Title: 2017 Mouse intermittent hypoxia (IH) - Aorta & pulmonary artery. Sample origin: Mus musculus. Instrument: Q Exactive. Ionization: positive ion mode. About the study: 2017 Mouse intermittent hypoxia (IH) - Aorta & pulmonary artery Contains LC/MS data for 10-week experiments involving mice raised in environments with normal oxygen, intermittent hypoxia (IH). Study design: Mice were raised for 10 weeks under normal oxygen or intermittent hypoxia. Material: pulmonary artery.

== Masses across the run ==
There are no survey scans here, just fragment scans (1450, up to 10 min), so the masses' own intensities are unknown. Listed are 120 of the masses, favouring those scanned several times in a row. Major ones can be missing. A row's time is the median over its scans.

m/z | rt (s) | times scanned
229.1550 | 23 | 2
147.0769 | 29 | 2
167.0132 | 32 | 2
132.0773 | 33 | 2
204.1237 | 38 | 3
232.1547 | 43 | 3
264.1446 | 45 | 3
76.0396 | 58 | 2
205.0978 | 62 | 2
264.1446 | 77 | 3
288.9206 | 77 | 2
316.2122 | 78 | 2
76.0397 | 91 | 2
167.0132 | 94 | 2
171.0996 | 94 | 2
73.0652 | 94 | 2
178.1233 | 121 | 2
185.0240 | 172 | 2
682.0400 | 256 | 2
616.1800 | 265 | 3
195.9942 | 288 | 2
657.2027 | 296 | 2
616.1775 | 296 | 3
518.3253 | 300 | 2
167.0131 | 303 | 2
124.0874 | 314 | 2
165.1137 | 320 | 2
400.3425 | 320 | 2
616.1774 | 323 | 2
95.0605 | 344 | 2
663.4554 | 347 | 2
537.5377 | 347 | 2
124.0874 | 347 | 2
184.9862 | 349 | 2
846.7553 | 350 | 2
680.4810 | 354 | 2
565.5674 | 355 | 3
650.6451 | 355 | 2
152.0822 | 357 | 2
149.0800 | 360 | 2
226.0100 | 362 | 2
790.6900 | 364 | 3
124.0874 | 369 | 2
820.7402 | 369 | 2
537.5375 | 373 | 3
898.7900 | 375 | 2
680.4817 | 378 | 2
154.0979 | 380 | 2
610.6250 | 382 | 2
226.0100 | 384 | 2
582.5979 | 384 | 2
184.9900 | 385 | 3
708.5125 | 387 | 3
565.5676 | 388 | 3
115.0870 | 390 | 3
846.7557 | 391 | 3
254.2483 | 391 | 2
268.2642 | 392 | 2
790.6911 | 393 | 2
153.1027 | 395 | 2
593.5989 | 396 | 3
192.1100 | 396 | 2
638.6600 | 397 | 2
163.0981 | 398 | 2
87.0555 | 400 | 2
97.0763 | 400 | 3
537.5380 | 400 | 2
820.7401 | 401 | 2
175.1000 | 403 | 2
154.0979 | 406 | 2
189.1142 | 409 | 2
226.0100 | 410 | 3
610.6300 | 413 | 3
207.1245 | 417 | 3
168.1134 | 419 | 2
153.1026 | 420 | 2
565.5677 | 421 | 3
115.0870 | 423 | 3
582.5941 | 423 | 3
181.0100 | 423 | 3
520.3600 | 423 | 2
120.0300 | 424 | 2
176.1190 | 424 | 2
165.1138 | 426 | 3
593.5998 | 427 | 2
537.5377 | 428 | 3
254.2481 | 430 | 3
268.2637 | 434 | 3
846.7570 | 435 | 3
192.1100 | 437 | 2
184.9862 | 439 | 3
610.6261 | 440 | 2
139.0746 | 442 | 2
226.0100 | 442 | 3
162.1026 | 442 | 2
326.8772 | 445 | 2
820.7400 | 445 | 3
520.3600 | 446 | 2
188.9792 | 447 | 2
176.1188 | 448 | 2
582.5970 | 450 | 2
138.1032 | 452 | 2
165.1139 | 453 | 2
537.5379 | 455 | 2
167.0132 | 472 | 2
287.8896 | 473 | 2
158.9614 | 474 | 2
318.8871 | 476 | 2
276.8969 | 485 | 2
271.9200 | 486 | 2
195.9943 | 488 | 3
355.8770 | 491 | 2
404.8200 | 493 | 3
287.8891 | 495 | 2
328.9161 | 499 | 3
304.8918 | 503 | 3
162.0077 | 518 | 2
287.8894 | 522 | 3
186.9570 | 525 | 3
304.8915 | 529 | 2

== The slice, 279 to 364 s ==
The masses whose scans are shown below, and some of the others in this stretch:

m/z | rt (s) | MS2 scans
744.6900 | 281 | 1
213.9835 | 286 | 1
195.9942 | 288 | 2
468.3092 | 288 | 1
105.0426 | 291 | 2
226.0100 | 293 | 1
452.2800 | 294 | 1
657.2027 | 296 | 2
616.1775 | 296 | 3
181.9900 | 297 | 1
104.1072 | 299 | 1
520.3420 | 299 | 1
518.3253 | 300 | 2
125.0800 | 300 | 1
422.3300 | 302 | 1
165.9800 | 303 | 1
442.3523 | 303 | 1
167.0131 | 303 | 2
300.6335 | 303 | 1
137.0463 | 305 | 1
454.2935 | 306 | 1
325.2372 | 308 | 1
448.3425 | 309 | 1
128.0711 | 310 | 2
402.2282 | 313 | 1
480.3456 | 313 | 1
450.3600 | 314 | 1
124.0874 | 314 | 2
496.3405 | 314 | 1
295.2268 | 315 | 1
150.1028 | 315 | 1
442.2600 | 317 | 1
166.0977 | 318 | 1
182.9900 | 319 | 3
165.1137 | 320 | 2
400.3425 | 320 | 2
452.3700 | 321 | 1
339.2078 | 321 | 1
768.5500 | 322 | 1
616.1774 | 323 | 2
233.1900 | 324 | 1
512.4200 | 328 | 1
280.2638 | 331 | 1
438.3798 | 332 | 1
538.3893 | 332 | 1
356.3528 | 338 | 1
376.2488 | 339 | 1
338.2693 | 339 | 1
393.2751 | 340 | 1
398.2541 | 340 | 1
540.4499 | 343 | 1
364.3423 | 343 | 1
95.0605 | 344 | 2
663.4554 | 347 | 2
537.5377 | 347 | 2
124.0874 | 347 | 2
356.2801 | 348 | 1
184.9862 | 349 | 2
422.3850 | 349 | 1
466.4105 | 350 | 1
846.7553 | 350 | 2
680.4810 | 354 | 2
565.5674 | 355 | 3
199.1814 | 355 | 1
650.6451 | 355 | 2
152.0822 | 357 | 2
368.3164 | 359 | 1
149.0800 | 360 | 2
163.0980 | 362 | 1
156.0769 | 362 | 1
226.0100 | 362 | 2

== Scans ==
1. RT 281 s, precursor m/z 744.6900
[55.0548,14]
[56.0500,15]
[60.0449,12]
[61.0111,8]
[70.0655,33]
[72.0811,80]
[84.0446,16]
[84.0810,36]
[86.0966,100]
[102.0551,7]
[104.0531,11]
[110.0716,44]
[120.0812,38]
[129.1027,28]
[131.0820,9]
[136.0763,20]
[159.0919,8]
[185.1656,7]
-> Small ions: 159.0919 C10H11N2+, 136.0763 C8H10NO+, 131.0820 C5H11N2O2+, 129.1027 C6H13N2O+, 120.0812 C8H10N+, 110.0716 C5H8N3+, 102.0551 C4H8NO2+, 86.0966 C5H12N+, 84.0810 C5H10N+, 84.0446 C4H6NO+, 72.0811 C4H10N+, 70.0655 C4H8N+, 60.0449 C2H6NO+, 56.0500 C3H6N+, 55.0548 C4H7+. No confident formula. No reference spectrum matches.

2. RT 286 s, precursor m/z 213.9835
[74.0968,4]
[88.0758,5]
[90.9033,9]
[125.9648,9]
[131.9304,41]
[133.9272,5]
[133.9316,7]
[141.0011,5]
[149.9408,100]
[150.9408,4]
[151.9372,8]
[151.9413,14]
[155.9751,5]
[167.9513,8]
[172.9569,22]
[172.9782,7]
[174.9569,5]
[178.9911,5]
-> Likely inorganic or metal-containing ion. Estimated probability 0.80.

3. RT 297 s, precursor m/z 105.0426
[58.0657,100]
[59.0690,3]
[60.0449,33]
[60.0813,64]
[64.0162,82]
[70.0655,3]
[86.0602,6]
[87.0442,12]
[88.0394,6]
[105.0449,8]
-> Composition C4H6N2Na+; not identified further. Another ion of the same compound would help confirm this.

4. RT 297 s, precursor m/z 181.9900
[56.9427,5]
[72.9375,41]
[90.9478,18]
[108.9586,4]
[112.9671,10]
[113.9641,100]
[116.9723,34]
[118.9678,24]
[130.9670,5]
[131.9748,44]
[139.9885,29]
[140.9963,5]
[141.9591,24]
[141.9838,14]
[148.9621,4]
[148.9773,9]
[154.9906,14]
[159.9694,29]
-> Likely inorganic or metal-containing ion. Estimated probability 0.80.

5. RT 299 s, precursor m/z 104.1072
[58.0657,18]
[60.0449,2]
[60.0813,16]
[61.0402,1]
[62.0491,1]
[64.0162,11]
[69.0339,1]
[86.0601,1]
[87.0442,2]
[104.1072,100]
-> Tentatively Choline, C[N+](C)(C)CCO or a related isomer (C5H14NO, [M]+). Estimated probability 0.67.
Peak assignments:
  58.0657: C3H8N+ loss of C2H6O
  60.0449: C2H6NO+ loss of C3H8
  60.0813: C3H10N+ loss of C2H4O
  104.1072: precursor
Ranked candidates for C5H14NO [M]+:
  Choline, C[N+](C)(C)CCO (47%)
  none of these (53%)

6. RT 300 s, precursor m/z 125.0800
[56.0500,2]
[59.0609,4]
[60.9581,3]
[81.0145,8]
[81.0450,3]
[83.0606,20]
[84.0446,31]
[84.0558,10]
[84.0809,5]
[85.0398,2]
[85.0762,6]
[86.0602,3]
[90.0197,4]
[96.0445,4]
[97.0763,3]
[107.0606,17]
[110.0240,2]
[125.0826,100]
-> Ion formula probably C5H9N4+.

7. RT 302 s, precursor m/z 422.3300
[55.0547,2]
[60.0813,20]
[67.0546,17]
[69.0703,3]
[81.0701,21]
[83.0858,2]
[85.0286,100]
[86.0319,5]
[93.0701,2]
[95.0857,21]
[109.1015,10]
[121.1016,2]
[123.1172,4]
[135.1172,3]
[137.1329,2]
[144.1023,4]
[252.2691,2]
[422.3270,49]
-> Small ions: 109.1015 C8H13+, 95.0857 C7H11+, 85.0286 C4H5O2+, 81.0701 C6H9+, 67.0546 C5H7+, 60.0813 C3H10N+. Formula candidates: C22H48NO4S+ 0.20. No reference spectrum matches.

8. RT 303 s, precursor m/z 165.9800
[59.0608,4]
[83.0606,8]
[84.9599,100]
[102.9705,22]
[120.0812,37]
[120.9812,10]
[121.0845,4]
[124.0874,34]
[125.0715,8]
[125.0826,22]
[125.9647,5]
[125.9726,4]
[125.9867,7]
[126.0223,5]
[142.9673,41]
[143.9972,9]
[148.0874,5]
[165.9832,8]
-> Likely inorganic or metal-containing ion. Estimated probability 0.80.

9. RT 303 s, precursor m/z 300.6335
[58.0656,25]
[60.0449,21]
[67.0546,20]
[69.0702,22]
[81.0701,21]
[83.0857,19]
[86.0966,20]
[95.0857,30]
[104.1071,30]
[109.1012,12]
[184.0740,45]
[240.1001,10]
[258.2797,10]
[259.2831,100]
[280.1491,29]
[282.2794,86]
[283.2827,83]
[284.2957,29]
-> Small ions: 95.0857 C7H11+, 86.0966 C5H12N+, 83.0857 C6H11+, 81.0701 C6H9+, 69.0702 C5H9+, 67.0546 C5H7+, 60.0449 C2H6NO+, 58.0656 C3H8N+. No confident formula. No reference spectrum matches.

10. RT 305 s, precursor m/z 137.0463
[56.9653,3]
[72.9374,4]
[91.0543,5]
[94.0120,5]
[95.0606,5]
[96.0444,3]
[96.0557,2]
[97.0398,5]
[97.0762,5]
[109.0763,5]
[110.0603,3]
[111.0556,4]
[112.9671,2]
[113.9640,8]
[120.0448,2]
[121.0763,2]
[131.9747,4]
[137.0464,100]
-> Ion formula probably C5H5N4O+. This scan alone may not settle the call.

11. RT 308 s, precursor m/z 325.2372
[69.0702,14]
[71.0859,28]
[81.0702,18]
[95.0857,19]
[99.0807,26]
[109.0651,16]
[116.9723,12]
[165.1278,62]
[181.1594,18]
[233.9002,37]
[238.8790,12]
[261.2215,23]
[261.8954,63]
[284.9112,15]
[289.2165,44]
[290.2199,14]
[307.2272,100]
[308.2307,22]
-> C19H33O4+; most likely C19H32O4 as [M+H]+. No structure assigned. Estimated probability 0.89.
Peak assignments:
  69.0702: C5H9+
  71.0859: C5H11+
  81.0702: C6H9+
  95.0857: C7H11+
  99.0807: C6H11O+
  109.0651: C7H9O+
  165.1278: C11H17O+ loss of C8H16O3
  181.1594: C12H21O+ loss of C7H12O3
  261.2215: C18H29O+ loss of CH2O2 + H2O
  289.2165: C19H29O2+ loss of 2 H2O
  307.2272: C19H31O3+ loss of H2O

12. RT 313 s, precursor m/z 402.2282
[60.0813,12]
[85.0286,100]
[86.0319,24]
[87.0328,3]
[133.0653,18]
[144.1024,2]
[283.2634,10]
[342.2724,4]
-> Ion formula probably C23H32NO5+. Estimated probability 0.66.
Peak assignments:
  60.0813: C3H10N+
  85.0286: C4H5O2+
  133.0653: C9H9O+

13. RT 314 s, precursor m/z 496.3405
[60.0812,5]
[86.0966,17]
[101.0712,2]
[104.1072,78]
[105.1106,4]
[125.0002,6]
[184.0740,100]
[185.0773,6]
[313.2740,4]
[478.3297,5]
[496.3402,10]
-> [M+H]+ of LPC 16:0, C24H50NO7P (rule-based lipid annotation).
Peak assignments:
  60.0812: C3H10N+
  86.0966: C5H12N+
  104.1072: C5H14NO+
  125.0002: C2H6O4P+
  184.0740: C5H15NO4P+
  478.3297: C24H49NO6P+ loss of H2O
  496.3402: precursor

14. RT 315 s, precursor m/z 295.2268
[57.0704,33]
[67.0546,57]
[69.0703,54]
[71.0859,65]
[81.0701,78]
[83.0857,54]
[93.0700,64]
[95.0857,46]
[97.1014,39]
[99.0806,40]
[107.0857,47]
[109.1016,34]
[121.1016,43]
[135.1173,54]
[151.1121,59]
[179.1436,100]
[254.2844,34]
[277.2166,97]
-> A weak lead: FA 18:3;O, C18H30O3, [M+H]+. Estimated probability 0.54.
Peak assignments:
  57.0704: C4H9+
  67.0546: C5H7+
  69.0703: C5H9+
  71.0859: C5H11+
  81.0701: C6H9+
  83.0857: C6H11+
  93.0700: C7H9+
  95.0857: C7H11+
  97.1014: C7H13+ loss of C11H18O3
  99.0806: C6H11O+ loss of C12H20O2
  107.0857: C8H11+ loss of C10H20O3
  109.1016: C8H13+ loss of C10H18O3
  121.1016: C9H13+ loss of C9H18O3
  135.1173: C10H15+ loss of C8H16O3
  151.1121: C10H15O+ loss of C8H16O2
  179.1436: C12H19O+ loss of C6H12O2
  277.2166: C18H29O2+ loss of H2O

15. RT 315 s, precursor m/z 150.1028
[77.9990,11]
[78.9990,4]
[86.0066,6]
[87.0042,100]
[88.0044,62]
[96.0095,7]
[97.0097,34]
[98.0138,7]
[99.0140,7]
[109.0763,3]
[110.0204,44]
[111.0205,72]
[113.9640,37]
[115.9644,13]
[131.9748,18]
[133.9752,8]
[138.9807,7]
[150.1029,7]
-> Ion formula probably C8H12N3+. This spectrum alone may not be enough to confirm it. Some main peaks are unassigned, so the spectrum may be mixed.

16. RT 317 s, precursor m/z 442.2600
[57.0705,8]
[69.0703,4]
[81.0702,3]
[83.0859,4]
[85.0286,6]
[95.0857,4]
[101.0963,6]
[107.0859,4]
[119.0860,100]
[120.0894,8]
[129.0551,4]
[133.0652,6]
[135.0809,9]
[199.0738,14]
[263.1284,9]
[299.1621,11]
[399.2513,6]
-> Small ions: 135.0809 C9H11O+, 119.0860 C9H11+, 101.0963 C6H13O+, 85.0286 C4H5O2+, 57.0705 C4H9+. No confident formula. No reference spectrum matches.

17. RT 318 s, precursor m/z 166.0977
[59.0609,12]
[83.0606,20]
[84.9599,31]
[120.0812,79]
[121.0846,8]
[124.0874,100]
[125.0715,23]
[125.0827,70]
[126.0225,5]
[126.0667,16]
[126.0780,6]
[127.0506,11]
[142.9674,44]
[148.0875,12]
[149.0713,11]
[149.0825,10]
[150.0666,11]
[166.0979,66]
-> Composition C8H12N3O+; not identified further.

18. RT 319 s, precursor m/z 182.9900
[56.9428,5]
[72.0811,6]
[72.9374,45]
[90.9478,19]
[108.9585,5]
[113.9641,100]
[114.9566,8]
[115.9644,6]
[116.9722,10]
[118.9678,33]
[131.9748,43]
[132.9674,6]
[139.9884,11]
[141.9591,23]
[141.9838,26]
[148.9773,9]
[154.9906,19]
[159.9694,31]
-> Likely inorganic or metal-containing ion. Estimated probability 0.80.

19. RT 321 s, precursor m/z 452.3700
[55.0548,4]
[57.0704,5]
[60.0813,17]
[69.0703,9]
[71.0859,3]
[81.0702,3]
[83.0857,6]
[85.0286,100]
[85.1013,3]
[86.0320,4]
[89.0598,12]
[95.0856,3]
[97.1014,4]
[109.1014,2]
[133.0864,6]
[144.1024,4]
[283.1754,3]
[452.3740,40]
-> Small ions: 133.0864 C6H13O3+, 89.0598 C4H9O2+, 85.0286 C4H5O2+, 83.0857 C6H11+, 69.0703 C5H9+, 60.0813 C3H10N+, 57.0704 C4H9+. No confident formula. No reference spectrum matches.

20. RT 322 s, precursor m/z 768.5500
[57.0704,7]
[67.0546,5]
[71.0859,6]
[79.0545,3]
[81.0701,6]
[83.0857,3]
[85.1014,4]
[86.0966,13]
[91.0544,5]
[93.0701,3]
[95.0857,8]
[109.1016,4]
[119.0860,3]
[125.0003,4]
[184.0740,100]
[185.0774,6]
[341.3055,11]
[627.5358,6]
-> Small ions: 95.0857 C7H11+, 86.0966 C5H12N+, 81.0701 C6H9+, 71.0859 C5H11+, 57.0704 C4H9+. No confident formula. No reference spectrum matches.

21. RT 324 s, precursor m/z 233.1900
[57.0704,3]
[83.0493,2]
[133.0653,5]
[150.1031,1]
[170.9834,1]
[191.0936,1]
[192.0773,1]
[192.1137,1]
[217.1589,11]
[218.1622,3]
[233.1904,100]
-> C16H25O+; most likely C16H24O as [M+H]+. No structure assigned. Estimated probability 0.89.
Peak assignments:
  57.0704: C4H9+ loss of C12H16O
  83.0493: C5H7O+ loss of C11H18
  133.0653: C9H9O+ loss of C7H16
  217.1589: C15H21O+ loss of CH4
  233.1904: precursor
Ranked candidates for C16H24O [M+H]+:
  p-Octylacetophenone, CCCCCCCCc1ccc(C(C)=O)cc1 (48%)
  none of these (52%)

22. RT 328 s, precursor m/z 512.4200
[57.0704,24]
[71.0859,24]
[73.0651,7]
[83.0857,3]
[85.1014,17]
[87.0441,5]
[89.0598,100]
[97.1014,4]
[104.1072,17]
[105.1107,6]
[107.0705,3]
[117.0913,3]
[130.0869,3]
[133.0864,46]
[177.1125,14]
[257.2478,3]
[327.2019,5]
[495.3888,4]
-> Small ions: 133.0864 C6H13O3+, 104.1072 C5H14NO+, 89.0598 C4H9O2+, 85.1014 C6H13+, 73.0651 C4H9O+, 71.0859 C5H11+, 57.0704 C4H9+. No confident formula. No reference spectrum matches.

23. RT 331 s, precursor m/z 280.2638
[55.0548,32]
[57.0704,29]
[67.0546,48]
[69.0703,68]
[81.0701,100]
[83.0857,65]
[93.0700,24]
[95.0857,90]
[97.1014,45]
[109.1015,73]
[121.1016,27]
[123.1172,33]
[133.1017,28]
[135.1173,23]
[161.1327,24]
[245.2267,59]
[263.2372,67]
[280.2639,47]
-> A weak lead: FA 18:2 amide, C18H33NO, [M+H]+. Estimated probability 0.66.
Peak assignments:
  55.0548: C4H7+
  57.0704: C4H9+
  67.0546: C5H7+
  69.0703: C5H9+
  81.0701: C6H9+ loss of C12H25NO
  83.0857: C6H11+ loss of C12H23NO
  93.0700: C7H9+ loss of C11H25NO
  95.0857: C7H11+ loss of C11H23NO
  97.1014: C7H13+ loss of C11H21NO
  109.1015: C8H13+ loss of C10H21NO
  121.1016: C9H13+ loss of C9H21NO
  123.1172: C9H15+ loss of C9H19NO
  133.1017: C10H13+
  135.1173: C10H15+ loss of C8H19NO
  245.2267: C18H29+ loss of H2O + NH3
  263.2372: C18H31O+ loss of NH3
  280.2639: precursor

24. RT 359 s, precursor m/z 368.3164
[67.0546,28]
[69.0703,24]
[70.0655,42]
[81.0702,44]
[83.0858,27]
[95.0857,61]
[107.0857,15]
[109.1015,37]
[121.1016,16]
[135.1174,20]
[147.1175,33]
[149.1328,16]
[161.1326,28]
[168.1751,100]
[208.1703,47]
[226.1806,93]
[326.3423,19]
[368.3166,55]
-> Ion formula probably C22H42NO3+. Estimated probability 0.89.
Peak assignments:
  67.0546: C5H7+
  69.0703: C5H9+
  70.0655: C4H8N+
  81.0702: C6H9+
  83.0858: C6H11+
  95.0857: C7H11+
  107.0857: C8H11+
  109.1015: C8H13+
  121.1016: C9H13+
  135.1174: C10H15+
  147.1175: C11H15+
  149.1328: C11H17+
  161.1326: C12H17+
  168.1751: C11H22N+
  208.1703: C13H22NO+ loss of C9H20O2
  226.1806: C13H24NO2+ loss of C9H18O
  368.3166: precursor

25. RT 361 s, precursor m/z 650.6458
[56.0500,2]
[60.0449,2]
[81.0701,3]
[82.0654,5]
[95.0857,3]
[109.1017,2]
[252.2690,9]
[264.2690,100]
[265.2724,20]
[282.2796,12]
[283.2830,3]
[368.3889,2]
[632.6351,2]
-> Fragments are those of a ceramide. Mass fits Cer 18:1;O2/24:0, C42H83NO3, as [M+H]+.
Peak assignments:
  82.0654: C5H8N+
  252.2690: C17H34N+
  264.2690: C18H34N+
  282.2796: C18H36NO+

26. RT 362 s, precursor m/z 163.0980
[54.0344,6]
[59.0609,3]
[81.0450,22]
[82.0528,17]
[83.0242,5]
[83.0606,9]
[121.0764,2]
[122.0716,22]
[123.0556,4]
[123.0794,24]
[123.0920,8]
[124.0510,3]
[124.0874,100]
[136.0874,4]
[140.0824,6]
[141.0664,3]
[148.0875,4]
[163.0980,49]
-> Composition C8H11N4+; not identified further. Estimated probability 0.94.
Peak assignments:
  54.0344: C3H4N+ loss of C5H7N3
  81.0450: C4H5N2+ loss of C4H6N2
  83.0606: C4H7N2+ loss of C4H4N2
  122.0716: C6H8N3+ loss of C2H3N
  123.0794: C6H9N3+•
  123.0920: C7H11N2+ loss of CN2
  124.0874: C6H10N3+ loss of C2HN
  136.0874: C7H10N3+ loss of HCN
  163.0980: precursor

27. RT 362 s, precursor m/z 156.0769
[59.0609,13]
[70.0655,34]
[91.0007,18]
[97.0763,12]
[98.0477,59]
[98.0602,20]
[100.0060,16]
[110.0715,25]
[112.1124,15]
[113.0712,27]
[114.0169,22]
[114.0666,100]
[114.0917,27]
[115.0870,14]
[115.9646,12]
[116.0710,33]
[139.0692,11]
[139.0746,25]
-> Composition C6H10N3O2+; not identified further. Estimated probability 0.99.
Peak assignments:
  59.0609: C2H7N2+ loss of C4H3NO2
  70.0655: C4H8N+ loss of C2H2N2O2
  97.0763: C5H9N2+ loss of CHNO2
  98.0602: C5H8NO+ loss of CH2N2O
  110.0715: C5H8N3+ loss of CH2O2
  113.0712: C5H9N2O+ loss of HNCO
  114.0666: C4H8N3O+ loss of C2H2O
  116.0710: C5H10NO2+ loss of CN2
  139.0746: C6H9N3O+•

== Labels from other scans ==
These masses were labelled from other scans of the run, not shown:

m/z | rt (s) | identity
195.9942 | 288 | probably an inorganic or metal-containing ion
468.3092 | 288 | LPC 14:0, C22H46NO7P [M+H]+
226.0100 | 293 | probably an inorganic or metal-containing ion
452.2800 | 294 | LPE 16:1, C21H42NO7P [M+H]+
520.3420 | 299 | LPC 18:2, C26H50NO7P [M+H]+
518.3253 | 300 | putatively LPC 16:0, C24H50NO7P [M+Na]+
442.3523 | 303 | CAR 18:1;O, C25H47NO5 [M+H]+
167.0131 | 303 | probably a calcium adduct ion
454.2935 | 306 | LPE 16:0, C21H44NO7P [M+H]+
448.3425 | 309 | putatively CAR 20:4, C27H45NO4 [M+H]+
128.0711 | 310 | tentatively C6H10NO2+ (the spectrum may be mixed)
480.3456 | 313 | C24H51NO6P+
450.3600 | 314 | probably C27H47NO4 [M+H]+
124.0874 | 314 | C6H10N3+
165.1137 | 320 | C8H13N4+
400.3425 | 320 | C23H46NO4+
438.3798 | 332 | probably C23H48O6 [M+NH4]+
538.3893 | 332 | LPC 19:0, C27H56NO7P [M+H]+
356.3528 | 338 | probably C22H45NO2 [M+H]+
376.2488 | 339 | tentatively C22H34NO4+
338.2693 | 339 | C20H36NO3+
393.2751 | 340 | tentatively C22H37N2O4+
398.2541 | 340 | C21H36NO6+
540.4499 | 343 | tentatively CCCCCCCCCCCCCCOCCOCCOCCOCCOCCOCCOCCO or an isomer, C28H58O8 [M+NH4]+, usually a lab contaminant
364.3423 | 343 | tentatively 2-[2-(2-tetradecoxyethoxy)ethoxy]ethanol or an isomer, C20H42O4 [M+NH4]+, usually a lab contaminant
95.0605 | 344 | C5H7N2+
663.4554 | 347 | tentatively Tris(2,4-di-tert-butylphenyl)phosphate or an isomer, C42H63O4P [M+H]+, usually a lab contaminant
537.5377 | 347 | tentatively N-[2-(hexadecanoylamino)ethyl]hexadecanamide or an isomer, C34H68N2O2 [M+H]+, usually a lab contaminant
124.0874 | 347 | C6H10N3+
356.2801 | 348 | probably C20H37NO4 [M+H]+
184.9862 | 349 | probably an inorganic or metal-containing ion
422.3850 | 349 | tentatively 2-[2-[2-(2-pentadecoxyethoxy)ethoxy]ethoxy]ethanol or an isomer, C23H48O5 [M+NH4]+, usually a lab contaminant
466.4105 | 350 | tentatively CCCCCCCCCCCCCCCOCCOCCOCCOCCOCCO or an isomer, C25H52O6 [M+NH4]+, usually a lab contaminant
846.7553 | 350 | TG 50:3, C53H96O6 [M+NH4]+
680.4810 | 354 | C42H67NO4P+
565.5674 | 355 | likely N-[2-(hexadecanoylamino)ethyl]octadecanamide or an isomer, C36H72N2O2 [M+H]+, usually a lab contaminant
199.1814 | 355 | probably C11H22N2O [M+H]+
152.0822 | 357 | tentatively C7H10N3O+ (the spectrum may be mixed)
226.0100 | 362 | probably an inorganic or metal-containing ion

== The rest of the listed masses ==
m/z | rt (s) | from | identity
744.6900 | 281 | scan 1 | no label
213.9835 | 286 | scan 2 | probably an inorganic or metal-containing ion
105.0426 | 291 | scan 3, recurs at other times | probably C4H6N2Na+ (perhaps background, or a peak's tail)
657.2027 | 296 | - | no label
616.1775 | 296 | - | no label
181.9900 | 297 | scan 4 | probably an inorganic or metal-containing ion
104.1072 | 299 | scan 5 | tentatively Choline or an isomer, C5H14NO [M]+
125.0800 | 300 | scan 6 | tentatively C5H9N4+
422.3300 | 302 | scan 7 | no label
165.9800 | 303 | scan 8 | probably an inorganic or metal-containing ion
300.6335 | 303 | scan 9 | no label
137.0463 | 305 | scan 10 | tentatively C5H5N4O+
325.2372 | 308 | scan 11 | probably C19H32O4 [M+H]+
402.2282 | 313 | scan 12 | tentatively C23H32NO5+
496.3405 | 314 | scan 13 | LPC 16:0, C24H50NO7P [M+H]+
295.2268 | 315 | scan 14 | tentatively FA 18:3;O, C18H30O3 [M+H]+
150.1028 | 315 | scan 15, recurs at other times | tentatively C8H12N3+ (the spectrum may be mixed) (perhaps background, or a peak's tail)
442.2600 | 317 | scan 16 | no label
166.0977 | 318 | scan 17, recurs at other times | probably C8H12N3O+ (perhaps background, or a peak's tail)
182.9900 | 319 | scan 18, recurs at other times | probably an inorganic or metal-containing ion (perhaps background, or a peak's tail)
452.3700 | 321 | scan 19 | no label
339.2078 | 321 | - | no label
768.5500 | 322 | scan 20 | no label
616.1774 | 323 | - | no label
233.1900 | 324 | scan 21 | probably C16H24O [M+H]+
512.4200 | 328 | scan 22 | no label
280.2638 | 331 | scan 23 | tentatively FA 18:2 amide, C18H33NO [M+H]+
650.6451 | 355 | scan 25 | Cer 18:1;O2/24:0, C42H83NO3 [M+H]+
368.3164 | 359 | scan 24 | tentatively C22H42NO3+
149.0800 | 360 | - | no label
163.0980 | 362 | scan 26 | C8H11N4+
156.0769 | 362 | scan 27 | C6H10N3O2+